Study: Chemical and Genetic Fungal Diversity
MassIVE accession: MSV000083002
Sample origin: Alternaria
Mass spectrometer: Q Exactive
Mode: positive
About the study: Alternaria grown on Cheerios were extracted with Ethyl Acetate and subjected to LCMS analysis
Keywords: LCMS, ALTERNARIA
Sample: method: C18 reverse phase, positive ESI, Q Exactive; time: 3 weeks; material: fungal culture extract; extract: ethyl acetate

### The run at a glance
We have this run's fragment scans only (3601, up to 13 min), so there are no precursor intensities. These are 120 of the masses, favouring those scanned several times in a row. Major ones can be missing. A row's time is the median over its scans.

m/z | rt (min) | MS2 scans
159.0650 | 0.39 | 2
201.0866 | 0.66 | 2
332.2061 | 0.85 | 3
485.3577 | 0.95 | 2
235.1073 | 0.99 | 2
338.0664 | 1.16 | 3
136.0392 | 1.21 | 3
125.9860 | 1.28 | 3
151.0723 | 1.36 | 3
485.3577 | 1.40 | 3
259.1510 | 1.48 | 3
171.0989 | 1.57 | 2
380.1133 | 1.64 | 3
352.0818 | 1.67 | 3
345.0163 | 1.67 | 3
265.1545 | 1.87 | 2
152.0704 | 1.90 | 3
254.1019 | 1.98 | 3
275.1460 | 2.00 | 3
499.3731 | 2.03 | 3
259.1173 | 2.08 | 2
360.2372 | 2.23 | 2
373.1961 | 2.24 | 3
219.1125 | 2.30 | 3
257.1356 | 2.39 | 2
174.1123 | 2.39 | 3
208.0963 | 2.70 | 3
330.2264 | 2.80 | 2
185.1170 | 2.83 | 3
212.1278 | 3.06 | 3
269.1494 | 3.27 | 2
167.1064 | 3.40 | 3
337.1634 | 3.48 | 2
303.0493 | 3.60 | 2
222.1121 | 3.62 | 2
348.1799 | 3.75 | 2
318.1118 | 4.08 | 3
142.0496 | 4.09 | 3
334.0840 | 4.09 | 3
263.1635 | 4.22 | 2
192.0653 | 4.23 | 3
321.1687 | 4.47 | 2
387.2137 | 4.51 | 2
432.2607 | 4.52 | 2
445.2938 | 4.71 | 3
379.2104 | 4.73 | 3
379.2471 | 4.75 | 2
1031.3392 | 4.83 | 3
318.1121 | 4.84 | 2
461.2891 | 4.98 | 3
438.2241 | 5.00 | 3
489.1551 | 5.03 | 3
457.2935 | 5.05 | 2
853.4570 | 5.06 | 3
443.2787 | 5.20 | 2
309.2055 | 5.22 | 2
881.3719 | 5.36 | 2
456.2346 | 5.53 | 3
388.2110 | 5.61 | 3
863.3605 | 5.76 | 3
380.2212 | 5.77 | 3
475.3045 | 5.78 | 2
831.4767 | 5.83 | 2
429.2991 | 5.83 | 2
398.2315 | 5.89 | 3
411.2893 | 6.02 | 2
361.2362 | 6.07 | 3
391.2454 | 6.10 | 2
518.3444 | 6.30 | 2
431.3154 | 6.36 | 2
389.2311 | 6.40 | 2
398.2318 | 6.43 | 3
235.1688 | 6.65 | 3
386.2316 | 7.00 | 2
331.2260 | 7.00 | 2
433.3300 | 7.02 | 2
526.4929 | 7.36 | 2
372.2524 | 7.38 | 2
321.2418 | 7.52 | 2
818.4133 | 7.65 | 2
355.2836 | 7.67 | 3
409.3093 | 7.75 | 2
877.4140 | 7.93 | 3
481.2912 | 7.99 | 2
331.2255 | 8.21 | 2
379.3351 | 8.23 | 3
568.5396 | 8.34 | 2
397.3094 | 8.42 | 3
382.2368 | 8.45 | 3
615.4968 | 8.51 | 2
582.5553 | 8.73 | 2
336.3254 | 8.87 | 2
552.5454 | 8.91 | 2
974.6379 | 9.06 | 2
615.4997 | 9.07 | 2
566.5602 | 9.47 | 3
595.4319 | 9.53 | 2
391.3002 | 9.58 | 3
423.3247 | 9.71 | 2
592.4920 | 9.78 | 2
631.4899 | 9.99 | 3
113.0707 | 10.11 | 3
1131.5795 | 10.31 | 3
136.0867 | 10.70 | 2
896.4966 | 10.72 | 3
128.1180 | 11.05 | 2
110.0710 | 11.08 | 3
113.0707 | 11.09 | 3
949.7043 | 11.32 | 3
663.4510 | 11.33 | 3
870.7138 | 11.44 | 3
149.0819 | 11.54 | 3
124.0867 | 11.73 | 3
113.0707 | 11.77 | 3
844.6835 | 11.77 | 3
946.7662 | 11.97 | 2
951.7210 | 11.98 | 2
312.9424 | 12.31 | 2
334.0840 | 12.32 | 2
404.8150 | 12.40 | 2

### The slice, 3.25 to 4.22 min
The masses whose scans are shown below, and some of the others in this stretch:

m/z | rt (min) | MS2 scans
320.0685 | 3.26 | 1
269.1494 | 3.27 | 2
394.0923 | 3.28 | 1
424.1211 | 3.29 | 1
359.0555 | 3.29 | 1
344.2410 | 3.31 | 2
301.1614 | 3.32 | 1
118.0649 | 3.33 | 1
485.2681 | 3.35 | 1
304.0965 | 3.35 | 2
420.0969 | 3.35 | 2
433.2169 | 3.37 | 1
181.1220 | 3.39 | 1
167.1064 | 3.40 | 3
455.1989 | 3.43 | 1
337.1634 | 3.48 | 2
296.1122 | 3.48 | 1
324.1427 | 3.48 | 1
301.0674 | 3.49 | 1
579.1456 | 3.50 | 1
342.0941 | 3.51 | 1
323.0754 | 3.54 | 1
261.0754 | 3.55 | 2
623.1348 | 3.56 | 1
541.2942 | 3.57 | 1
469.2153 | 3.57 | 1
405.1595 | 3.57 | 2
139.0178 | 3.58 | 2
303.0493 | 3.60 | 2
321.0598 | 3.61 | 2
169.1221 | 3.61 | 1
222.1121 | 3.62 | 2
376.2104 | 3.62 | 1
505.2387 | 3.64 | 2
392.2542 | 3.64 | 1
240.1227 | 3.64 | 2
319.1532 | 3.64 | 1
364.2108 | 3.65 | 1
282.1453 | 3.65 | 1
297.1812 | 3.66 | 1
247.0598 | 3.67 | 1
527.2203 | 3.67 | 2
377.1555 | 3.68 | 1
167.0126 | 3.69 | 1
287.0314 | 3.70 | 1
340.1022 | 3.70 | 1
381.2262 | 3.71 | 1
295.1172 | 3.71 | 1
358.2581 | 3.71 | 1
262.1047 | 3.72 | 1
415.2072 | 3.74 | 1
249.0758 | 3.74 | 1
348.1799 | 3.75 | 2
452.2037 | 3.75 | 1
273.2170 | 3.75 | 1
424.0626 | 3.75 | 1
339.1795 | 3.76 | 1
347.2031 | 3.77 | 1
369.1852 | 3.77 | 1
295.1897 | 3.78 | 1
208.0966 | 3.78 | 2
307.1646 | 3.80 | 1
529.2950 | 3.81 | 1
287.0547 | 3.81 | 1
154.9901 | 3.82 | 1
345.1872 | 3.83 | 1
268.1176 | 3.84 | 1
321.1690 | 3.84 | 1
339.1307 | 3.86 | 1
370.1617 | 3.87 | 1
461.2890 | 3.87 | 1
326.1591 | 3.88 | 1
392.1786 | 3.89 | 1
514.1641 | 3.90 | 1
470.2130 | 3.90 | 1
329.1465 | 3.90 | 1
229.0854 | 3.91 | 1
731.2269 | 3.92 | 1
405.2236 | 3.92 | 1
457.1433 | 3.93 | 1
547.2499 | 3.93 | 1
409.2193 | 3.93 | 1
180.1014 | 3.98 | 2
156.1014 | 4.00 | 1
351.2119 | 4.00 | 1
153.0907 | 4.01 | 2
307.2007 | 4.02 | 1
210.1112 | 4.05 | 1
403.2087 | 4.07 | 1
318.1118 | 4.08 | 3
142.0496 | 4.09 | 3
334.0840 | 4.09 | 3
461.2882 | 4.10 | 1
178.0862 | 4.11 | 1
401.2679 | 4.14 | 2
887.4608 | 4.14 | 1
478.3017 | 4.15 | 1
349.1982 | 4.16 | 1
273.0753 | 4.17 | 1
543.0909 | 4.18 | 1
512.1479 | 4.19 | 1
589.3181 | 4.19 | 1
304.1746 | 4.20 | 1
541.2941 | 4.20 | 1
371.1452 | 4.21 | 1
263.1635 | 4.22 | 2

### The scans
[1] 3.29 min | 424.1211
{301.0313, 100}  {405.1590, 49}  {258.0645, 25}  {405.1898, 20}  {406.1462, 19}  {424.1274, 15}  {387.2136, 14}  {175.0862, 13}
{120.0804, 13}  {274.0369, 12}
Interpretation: Fragments with one fitting formula: 120.0804 C8H10N+.

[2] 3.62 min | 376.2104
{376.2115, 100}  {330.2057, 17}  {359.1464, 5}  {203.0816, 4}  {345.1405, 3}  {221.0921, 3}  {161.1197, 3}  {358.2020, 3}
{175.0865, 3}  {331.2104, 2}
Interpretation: Tentative composition C21H30NO5+. This scan alone may not settle the call.
Annotated peaks: 376.2115: C21H30NO5+ (precursor) | 358.2020: C21H28NO4+ | 330.2057: C20H28NO3+ | 161.1197: C11H15N+•

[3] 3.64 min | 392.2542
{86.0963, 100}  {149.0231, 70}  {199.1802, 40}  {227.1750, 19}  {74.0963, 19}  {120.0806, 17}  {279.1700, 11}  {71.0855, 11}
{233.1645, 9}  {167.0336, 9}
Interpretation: Tentatively Leu-Leu-Phe, CC(C)CC(N)C(=O)NC(CC(C)C)C(=O)NC(Cc1ccccc1)C(=O)O or a related isomer (C21H33N3O4, [M+H]+). Likely class: Polypeptides.
Structure candidates for C21H33N3O4 [M+H]+, most likely first: Leu-Leu-Phe, CC(C)CC(N)C(=O)NC(CC(C)C)C(=O)NC(Cc1ccccc1)C(=O)O: 0.23 | Leu-Ile-Phe, CCC(C)C(NC(=O)C(N)CC(C)C)C(=O)NC(Cc1ccccc1)C(=O)O: 0.10 | Ile-Leu-Phe, CCC(C)C(N)C(=O)NC(CC(C)C)C(=O)NC(Cc1ccccc1)C(=O)O: 0.06 | Ile-Ile-Phe, CCC(C)C(N)C(=O)NC(C(=O)NC(Cc1ccccc1)C(=O)O)C(C)CC: 0.06 | not listed: 0.55
Annotated peaks: 279.1700: C15H23N2O3+ | 233.1645: C14H21N2O+ | 227.1750: C12H23N2O2+ | 199.1802: C11H23N2O+ | 167.0336: C8H7O4+ | 149.0231: C8H5O3+ | 120.0806: C8H10N+ | 86.0963: C5H12N+ | 74.0963: C4H12N+ | 71.0855: C5H11+

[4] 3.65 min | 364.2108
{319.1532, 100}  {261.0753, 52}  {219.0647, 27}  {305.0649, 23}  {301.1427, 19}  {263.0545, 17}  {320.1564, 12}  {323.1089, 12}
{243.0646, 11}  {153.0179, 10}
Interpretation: C20H30NO5+; most likely C20H26O5 as [M+NH4]+. No structure assigned.
Annotated peaks: 319.1532: C18H23O5+ | 301.1427: C18H21O4+ | 219.0647: C12H11O4+ | 153.0179: C7H5O4+

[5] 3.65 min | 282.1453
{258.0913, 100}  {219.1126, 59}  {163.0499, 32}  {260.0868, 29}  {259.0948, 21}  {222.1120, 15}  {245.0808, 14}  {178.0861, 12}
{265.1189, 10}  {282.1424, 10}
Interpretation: Tentative composition C13H20N3O4+. This scan alone may not settle the call. Much of the strong signal is not assigned to this ion.

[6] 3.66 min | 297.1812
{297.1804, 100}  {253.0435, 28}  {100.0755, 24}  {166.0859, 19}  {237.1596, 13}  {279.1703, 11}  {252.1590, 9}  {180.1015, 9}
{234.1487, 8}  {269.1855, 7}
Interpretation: Neutral losses: H2O to 279.1703, CO to 269.1855, CH3NO to 252.1590, C2H4O2 to 237.1596. Fragments with one fitting formula: 100.0755 C5H10NO+.

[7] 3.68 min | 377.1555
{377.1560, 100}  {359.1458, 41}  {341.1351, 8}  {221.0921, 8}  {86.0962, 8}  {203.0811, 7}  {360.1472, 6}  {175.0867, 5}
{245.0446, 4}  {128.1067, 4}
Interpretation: Neutral losses: H2O to 359.1458, 2 H2O to 341.1351. Fragments with one fitting formula: 128.1067 C7H14NO+, 86.0962 C5H12N+. Possible markers: 86.0962 (leucine or isoleucine immonium).

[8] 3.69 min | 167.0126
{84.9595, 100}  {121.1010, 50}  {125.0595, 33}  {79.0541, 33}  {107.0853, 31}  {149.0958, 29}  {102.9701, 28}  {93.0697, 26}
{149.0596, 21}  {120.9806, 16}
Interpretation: Likely inorganic or metal-containing ion. This scan alone may not settle the call.

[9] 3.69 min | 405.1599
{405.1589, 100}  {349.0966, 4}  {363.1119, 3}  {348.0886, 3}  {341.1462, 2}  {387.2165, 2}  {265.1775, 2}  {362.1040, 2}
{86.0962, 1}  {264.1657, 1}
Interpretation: Neutral losses: C4H8 to 349.0966. Fragments with one fitting formula: 86.0962 C5H12N+. Possible markers: 86.0962 (leucine or isoleucine immonium).

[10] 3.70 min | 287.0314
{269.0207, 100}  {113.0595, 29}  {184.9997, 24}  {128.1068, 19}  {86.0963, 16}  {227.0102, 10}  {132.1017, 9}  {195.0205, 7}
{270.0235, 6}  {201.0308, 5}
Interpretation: Neutral losses: H2O to 269.0207. Fragments with one fitting formula: 113.0595 C6H9O2+, 86.0963 C5H12N+. Possible markers: 86.0963 (leucine or isoleucine immonium).

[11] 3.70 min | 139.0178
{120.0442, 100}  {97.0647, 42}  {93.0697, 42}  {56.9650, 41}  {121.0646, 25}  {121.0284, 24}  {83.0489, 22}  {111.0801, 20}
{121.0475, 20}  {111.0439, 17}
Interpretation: No confident match or formula.

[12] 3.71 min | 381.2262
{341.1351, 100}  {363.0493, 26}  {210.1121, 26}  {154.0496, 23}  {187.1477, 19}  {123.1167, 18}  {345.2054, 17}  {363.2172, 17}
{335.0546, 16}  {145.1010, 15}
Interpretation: Ion formula C21H33O6+; adduct and structure open. This scan alone may not settle the call.

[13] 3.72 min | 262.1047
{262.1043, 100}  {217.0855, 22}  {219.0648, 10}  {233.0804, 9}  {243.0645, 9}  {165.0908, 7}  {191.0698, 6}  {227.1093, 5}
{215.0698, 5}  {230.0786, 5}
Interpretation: Tentative composition C12H17NNaO4+. This scan alone may not settle the call.

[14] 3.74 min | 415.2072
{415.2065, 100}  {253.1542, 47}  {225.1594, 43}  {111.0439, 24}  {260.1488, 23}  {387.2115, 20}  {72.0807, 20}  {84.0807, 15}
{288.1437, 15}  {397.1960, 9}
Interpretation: Neutral losses: H2O to 397.1960, CO to 387.2115, C6H10O5 to 253.1542. Candidate ion formulas, none certain: C19H31N2O8+, score 0.85. Top candidate: [M+H]+ of C19H30N2O8. Assuming C19H31N2O8+: fragment formulas: 397.1960 C19H29N2O7+, 387.2115 C18H31N2O7+, 288.1437 C13H22NO6+, 260.1488 C12H22NO5+, 253.1542 C13H21N2O3+, 225.1594 C12H21N2O2+, 111.0439 C6H7O2+, 84.0807 C5H10N+, 72.0807 C4H10N+.

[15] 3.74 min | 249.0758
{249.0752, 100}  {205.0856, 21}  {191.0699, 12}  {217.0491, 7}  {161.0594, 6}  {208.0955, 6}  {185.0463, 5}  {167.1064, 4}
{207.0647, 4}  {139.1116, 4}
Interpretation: C13H13O5+; most likely C13H12O5 as [M+H]+. No structure assigned.
Annotated peaks: 249.0752: C13H13O5+ (precursor) | 217.0491: C12H9O4+ | 207.0647: C11H11O4+ | 205.0856: C12H13O3+ | 191.0699: C11H11O3+ | 161.0594: C10H9O2+

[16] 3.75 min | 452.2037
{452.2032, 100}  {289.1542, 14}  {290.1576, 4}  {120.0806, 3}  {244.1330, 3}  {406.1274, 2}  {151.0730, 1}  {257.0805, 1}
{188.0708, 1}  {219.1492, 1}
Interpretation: Tentative composition C24H31NNaO6+. This scan alone may not settle the call.

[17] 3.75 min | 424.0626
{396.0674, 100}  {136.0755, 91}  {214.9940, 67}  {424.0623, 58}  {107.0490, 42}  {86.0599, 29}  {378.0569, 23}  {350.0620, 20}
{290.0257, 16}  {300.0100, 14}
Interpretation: C17H18N3O6S2+; most likely C17H17N3O6S2 as [M+H]+. No structure assigned.
Annotated peaks: 424.0623: C17H18N3O6S2+ (precursor) | 396.0674: C16H18N3O5S2+ | 378.0569: C16H16N3O4S2+ | 350.0620: C15H16N3O3S2+ | 300.0100: C10H10N3O4S2+ | 290.0257: C9H12N3O4S2+ | 136.0755: C8H10NO+ | 107.0490: C7H7O+ | 86.0599: C4H8NO+

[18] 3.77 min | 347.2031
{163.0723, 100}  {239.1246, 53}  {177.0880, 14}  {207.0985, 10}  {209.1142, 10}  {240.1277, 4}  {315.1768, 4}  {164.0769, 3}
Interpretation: Tentatively COCNc1nc(N(COC)COC)nc(N(COC)COC)n1 (C13H26N6O5, [M+H]+). Likely class: Triazines.
Structure candidates for C13H26N6O5 [M+H]+, most likely first: COCNc1nc(N(COC)COC)nc(N(COC)COC)n1: 0.69 | not listed: 0.31
Annotated peaks: 177.0880: C7H9N6+ | 163.0723: C6H7N6+

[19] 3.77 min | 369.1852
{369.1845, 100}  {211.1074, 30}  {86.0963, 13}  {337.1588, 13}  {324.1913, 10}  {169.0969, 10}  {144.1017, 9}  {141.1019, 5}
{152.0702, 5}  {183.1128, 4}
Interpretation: Elutes with scan 18, and the two masses fit one molecule, C13H26N6O5, as [M+H]+ there and [M+Na]+ here. Without that clue: Neutral losses: CH4O to 337.1588. Fragments with one fitting formula: 169.0969 C8H13N2O2+, 152.0702 C8H10NO2+, 144.1017 C7H14NO2+, 141.1019 C7H13N2O+, 86.0963 C5H12N+. Possible markers: 86.0963 (leucine or isoleucine immonium).

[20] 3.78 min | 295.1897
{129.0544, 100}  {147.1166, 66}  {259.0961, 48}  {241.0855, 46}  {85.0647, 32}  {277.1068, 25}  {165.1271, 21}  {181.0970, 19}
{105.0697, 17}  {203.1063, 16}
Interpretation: Ion formula C17H27O4+; adduct and structure open. This scan alone may not settle the call.
Annotated peaks: 165.1271: C11H17O+ | 147.1166: C11H15+ | 129.0544: C6H9O3+ | 105.0697: C8H9+ | 85.0647: C5H9O+

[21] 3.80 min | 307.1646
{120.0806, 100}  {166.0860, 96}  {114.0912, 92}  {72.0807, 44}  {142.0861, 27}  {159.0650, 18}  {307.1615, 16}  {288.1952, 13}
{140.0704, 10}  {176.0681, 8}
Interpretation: Tentatively Acetyl-valyl-phenylalanine, CC(=O)NC(C(=O)NC(Cc1ccccc1)C(=O)O)C(C)C or a related isomer (C16H22N2O4, [M+H]+).
Annotated peaks: 307.1615: C16H23N2O4+ (precursor) | 166.0860: C9H12NO2+ | 159.0650: C7H11O4+ | 142.0861: C7H12NO2+ | 140.0704: C7H10NO2+ | 120.0806: C8H10N+ | 114.0912: C6H12NO+ | 72.0807: C4H10N+

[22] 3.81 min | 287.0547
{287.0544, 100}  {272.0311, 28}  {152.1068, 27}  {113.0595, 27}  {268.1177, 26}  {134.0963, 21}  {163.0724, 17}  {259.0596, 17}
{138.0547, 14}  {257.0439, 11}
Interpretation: Neutral losses: CO to 259.0596, CH2O to 257.0439. Fragments with one fitting formula: 138.0547 C7H8NO2+. Candidate ion formulas, none certain: C9H17Cl2N2O4+, score 0.08.

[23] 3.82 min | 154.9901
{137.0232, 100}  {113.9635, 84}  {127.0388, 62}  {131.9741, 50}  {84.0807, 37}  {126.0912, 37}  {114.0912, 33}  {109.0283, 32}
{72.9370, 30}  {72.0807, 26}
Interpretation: Probably not a sample metabolite as such: iron adduct ion, FeC4H7N2O+.

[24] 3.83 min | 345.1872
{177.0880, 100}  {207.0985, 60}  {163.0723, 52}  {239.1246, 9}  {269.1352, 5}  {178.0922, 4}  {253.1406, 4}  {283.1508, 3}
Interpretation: Tentative composition C15H30NaO7+. Another ion of the same compound would help confirm this.
Annotated peaks: 269.1352: C12H22NaO5+ | 239.1246: C11H20NaO4+

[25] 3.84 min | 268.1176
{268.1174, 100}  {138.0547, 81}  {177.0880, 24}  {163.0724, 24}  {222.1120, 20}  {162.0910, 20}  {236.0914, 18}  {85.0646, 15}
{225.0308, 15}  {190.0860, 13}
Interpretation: Tentative composition C13H18NO5+.
Annotated peaks: 268.1174: C13H18NO5+ (precursor) | 236.0914: C12H14NO4+ | 222.1120: C12H16NO3+ | 190.0860: C11H12NO2+ | 162.0910: C10H12NO+ | 138.0547: C7H8NO2+ | 85.0646: C5H9O+

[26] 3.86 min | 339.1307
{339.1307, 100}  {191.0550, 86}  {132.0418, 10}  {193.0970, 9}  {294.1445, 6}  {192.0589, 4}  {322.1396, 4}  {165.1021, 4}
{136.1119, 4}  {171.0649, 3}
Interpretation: Tentative composition C17H20N2NaO4+. Another ion of the same compound would help confirm this.
Annotated peaks: 339.1307: C17H20N2NaO4+ (precursor) | 193.0970: C10H13N2O2+ | 191.0550: C8H10NNaO3+• | 165.1021: C9H13N2O+ | 136.1119: C9H14N+ | 132.0418: C6H7NNaO+

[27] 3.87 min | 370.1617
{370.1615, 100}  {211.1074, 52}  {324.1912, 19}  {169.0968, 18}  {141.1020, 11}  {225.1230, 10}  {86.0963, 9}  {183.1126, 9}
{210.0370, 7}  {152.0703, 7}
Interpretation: Tentative composition C19H25NNaO5+. This scan alone may not settle the call.

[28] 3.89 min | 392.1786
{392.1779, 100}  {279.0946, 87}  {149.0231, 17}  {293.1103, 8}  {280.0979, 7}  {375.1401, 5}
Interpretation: C17H27N3NaO6+; most likely C17H27N3O6 as [M+Na]+. No structure assigned.
Annotated peaks: 392.1779: C17H27N3NaO6+ (precursor) | 293.1103: C12H18N2NaO5+ | 279.0946: C11H16N2NaO5+ | 149.0231: C8H5O3+

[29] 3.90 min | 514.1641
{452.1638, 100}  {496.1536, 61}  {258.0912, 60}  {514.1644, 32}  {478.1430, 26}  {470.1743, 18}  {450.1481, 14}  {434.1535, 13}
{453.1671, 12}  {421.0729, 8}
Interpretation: Neutral losses: H2O to 496.1536, 2 H2O to 478.1430, CO2 to 470.1743, CH2O2 + H2O to 450.1481. Candidate ion formulas, none certain: C25H28N3O7S+, score 0.09.

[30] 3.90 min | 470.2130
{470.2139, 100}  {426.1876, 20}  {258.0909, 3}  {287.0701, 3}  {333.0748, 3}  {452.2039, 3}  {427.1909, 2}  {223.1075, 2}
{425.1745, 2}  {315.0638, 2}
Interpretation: C24H33NNaO7+; most likely C24H33NO7 as [M+Na]+. No structure assigned. This scan alone may not settle the call.
Annotated peaks: 470.2139: C24H33NNaO7+ (precursor) | 452.2039: C24H31NNaO6+ | 426.1876: C22H29NNaO6+ | 258.0909: C18H12NO+

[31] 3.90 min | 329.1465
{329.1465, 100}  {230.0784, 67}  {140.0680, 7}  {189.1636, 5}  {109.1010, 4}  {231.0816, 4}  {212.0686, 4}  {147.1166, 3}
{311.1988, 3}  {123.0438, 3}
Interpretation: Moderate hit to acetyl-phenylalanylvaline, C(=O)(NC(C(=O)O)C(C)C)C(Cc1ccccc1)NC(C)=O; C16H22N2O4 as [M+Na]+. The formula is firmer than the structure. Compound class: Organic acids and derivatives / Carboxylic acids and derivatives.
Annotated peaks: 329.1465: C16H22N2NaO4+ (precursor) | 230.0784: C11H13NNaO3+ | 212.0686: C11H11NNaO2+ | 140.0680: C5H11NNaO2+

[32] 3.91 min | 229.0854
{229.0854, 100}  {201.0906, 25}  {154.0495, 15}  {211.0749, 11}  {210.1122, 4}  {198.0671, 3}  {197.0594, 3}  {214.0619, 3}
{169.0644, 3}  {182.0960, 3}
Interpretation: C14H13O3+; most likely C14H12O3 as [M+H]+. No structure assigned.
Annotated peaks: 229.0854: C14H13O3+ (precursor) | 214.0619: C13H10O3+• | 211.0749: C14H11O2+ | 201.0906: C13H13O2+ | 198.0671: C13H10O2+• | 197.0594: C13H9O2+ | 169.0644: C12H9O+

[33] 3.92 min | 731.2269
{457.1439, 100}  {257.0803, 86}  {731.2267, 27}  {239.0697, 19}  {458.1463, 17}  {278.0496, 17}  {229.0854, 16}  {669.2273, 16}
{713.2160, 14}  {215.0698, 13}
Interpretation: Neutral losses: H2O to 713.2160. Candidate ion formulas, none certain: C32H38F3N2O14+, score 0.50; C34H39N2O16+, score 0.48.

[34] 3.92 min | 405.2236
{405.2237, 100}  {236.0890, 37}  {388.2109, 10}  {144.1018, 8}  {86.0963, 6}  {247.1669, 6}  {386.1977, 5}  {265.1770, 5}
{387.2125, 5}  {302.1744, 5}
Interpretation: Neutral losses: H2O to 387.2125. Fragments with one fitting formula: 144.1018 C7H14NO2+, 86.0963 C5H12N+. Possible markers: 86.0963 (leucine or isoleucine immonium).

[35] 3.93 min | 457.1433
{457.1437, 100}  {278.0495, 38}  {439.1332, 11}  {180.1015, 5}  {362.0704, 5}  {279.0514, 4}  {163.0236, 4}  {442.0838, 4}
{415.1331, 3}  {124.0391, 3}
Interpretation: Neutral losses: H2O to 439.1332. Candidate ion formulas, none certain: C19H25N2O11+, score 0.56. Top candidate: [M+H]+ of C19H24N2O11. Assuming C19H25N2O11+: fragment formulas: 439.1332 C19H23N2O10+, 415.1331 C17H23N2O10+, 362.0704 C13H16NO11+, 278.0495 C9H12NO9+, 180.1015 C10H14NO2+, 163.0236 C5H7O6+, 124.0391 C6H6NO2+.

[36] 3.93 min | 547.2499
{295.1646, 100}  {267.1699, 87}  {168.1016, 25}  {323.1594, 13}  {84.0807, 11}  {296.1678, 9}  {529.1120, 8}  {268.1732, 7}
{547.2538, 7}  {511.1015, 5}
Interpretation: Fragments with one fitting formula: 84.0807 C5H10N+. Candidate ion formulas, none certain: C25H43N2O7S2+, score 0.30.

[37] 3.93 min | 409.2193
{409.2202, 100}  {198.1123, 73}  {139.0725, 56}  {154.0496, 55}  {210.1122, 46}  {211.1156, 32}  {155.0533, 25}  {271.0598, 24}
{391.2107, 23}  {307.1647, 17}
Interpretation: Fragments with one fitting formula: 154.0496 C7H8NO3+.

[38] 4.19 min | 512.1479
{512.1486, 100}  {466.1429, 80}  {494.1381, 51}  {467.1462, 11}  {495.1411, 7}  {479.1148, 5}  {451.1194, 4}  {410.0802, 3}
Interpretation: Formula only (level 4): ion C23H20F2N7O5+; adduct uncertain.
Annotated peaks: 512.1486: C23H20F2N7O5+ (precursor) | 494.1381: C23H18F2N7O4+ | 466.1429: C22H18F2N7O3+

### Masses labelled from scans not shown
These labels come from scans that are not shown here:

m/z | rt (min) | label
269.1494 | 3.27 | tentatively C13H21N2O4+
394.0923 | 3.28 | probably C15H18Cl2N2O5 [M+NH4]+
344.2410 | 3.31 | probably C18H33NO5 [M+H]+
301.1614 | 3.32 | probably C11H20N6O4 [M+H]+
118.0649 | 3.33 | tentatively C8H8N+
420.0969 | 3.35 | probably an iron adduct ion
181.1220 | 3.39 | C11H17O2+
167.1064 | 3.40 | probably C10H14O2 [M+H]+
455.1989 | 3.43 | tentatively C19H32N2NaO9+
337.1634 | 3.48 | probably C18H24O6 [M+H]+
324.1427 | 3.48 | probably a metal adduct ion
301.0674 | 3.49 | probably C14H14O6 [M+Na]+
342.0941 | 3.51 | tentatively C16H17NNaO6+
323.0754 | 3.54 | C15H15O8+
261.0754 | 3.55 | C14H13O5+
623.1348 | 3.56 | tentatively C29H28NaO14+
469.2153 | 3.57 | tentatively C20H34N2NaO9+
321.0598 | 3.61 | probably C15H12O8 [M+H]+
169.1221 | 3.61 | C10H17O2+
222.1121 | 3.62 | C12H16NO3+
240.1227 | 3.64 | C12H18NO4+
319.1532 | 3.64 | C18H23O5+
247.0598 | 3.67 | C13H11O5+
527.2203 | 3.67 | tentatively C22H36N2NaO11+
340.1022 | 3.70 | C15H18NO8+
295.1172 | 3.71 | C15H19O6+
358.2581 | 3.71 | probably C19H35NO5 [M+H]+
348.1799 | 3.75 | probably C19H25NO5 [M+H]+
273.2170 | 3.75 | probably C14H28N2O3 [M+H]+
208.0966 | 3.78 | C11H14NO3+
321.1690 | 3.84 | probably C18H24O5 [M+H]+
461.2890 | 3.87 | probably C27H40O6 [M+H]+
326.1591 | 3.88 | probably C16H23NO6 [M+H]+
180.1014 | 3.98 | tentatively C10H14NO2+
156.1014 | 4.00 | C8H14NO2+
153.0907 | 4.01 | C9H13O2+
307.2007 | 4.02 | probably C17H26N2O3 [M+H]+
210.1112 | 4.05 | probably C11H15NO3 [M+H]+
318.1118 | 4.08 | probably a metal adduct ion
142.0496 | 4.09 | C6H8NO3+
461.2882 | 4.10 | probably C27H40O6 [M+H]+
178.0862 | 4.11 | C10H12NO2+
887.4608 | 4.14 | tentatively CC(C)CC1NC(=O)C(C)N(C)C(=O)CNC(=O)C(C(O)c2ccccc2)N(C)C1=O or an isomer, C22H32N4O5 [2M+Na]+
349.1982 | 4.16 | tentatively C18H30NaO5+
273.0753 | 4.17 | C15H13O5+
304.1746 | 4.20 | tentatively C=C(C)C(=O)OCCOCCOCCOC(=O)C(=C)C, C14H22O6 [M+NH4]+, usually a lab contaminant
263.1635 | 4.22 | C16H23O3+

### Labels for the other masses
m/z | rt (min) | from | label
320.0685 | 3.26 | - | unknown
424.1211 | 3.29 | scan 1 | unknown
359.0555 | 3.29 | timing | probably [M+H-H2O]+ of the molecule that gives 394.0923 (C15H18Cl2N2O5)
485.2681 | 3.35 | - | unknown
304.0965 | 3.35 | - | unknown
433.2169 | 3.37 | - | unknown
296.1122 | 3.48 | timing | probably [M+NH4]+ of the molecule that gives 301.0674 (C14H14O6)
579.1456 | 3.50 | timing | probably [2M+Na]+ of the molecule that gives 301.0674 (C14H14O6)
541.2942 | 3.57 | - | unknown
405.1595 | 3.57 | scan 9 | unknown
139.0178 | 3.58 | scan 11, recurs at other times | unknown (perhaps background, or a peak's tail)
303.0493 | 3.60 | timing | probably [M+H-H2O]+ of the molecule that gives 321.0598 (C15H12O8)
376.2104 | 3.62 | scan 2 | tentatively C21H30NO5+
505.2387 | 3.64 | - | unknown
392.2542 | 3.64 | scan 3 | tentatively Leu-Leu-Phe or an isomer, C21H33N3O4 [M+H]+
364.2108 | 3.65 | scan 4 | probably C20H26O5 [M+NH4]+
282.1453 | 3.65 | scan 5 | tentatively C13H20N3O4+ (the spectrum may be mixed)
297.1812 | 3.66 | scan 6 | unknown
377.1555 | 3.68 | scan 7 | unknown
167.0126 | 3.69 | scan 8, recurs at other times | probably an inorganic or metal-containing ion (perhaps background, or a peak's tail)
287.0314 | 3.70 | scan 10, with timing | probably [M+K]+ of the molecule that gives 249.0758 (C13H12O5)
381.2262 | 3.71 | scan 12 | probably C21H33O6+
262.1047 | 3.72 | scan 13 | tentatively C12H17NNaO4+
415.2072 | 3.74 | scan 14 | unknown
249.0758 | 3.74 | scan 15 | probably C13H12O5 [M+H]+
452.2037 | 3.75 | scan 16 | tentatively C24H31NNaO6+
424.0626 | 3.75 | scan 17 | probably C17H17N3O6S2 [M+H]+
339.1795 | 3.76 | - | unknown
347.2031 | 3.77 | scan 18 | tentatively COCNc1nc(N(COC)COC)nc(N(COC)COC)n1, C13H26N6O5 [M+H]+, usually a lab contaminant
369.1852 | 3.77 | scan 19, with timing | probably [M+Na]+ of the molecule that gives 347.2031 (tentatively COCNc1nc(N(COC)COC)nc(N(COC)COC)n1), usually a lab contaminant
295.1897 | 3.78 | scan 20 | probably C17H27O4+
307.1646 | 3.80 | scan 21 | tentatively Acetyl-valyl-phenylalanine or an isomer, C16H22N2O4 [M+H]+
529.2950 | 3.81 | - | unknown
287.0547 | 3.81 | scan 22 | unknown
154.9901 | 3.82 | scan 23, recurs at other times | probably an iron adduct ion (perhaps background, or a peak's tail)
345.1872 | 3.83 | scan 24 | tentatively C15H30NaO7+
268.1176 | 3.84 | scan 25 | tentatively C13H18NO5+
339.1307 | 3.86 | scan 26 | tentatively C17H20N2NaO4+
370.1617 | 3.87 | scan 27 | tentatively C19H25NNaO5+
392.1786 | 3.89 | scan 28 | probably C17H27N3O6 [M+Na]+
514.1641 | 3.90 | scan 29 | unknown
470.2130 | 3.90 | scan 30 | probably C24H33NO7 [M+Na]+
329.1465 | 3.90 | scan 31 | tentatively acetyl-phenylalanylvaline or an isomer, C16H22N2O4 [M+Na]+
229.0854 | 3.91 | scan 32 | probably C14H12O3 [M+H]+
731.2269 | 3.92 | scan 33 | unknown
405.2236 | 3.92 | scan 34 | unknown
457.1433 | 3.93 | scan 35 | unknown
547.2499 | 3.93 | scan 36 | unknown
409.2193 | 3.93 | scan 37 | unknown
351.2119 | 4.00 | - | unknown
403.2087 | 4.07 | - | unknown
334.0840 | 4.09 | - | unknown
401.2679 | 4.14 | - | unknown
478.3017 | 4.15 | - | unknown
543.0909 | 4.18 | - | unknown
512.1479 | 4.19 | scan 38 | C23H20F2N7O5+
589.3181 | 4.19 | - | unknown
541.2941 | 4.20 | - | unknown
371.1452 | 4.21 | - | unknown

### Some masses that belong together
- At 3.28 min, 2 masses probably come from one molecule, C15H18Cl2N2O5: 394.0923 [M+NH4]+ and 359.0555 [M+H-H2O]+.
- At 3.49 min, 3 masses probably come from one molecule, C14H14O6: 301.0674 [M+Na]+, 296.1122 [M+NH4]+ and 579.1456 [2M+Na]+.
- At 3.61 min, 2 masses probably come from one molecule, C15H12O8: 321.0598 [M+H]+ and 303.0493 [M+H-H2O]+.
- At 3.74 min, 2 masses probably come from one molecule, C13H12O5: 249.0758 [M+H]+ and 287.0314 [M+K]+.
- At 3.77 min, 2 masses probably come from one molecule, tentatively COCNc1nc(N(COC)COC)nc(N(COC)COC)n1 (C13H26N6O5), usually a lab contaminant: 347.2031 [M+H]+ and 369.1852 [M+Na]+.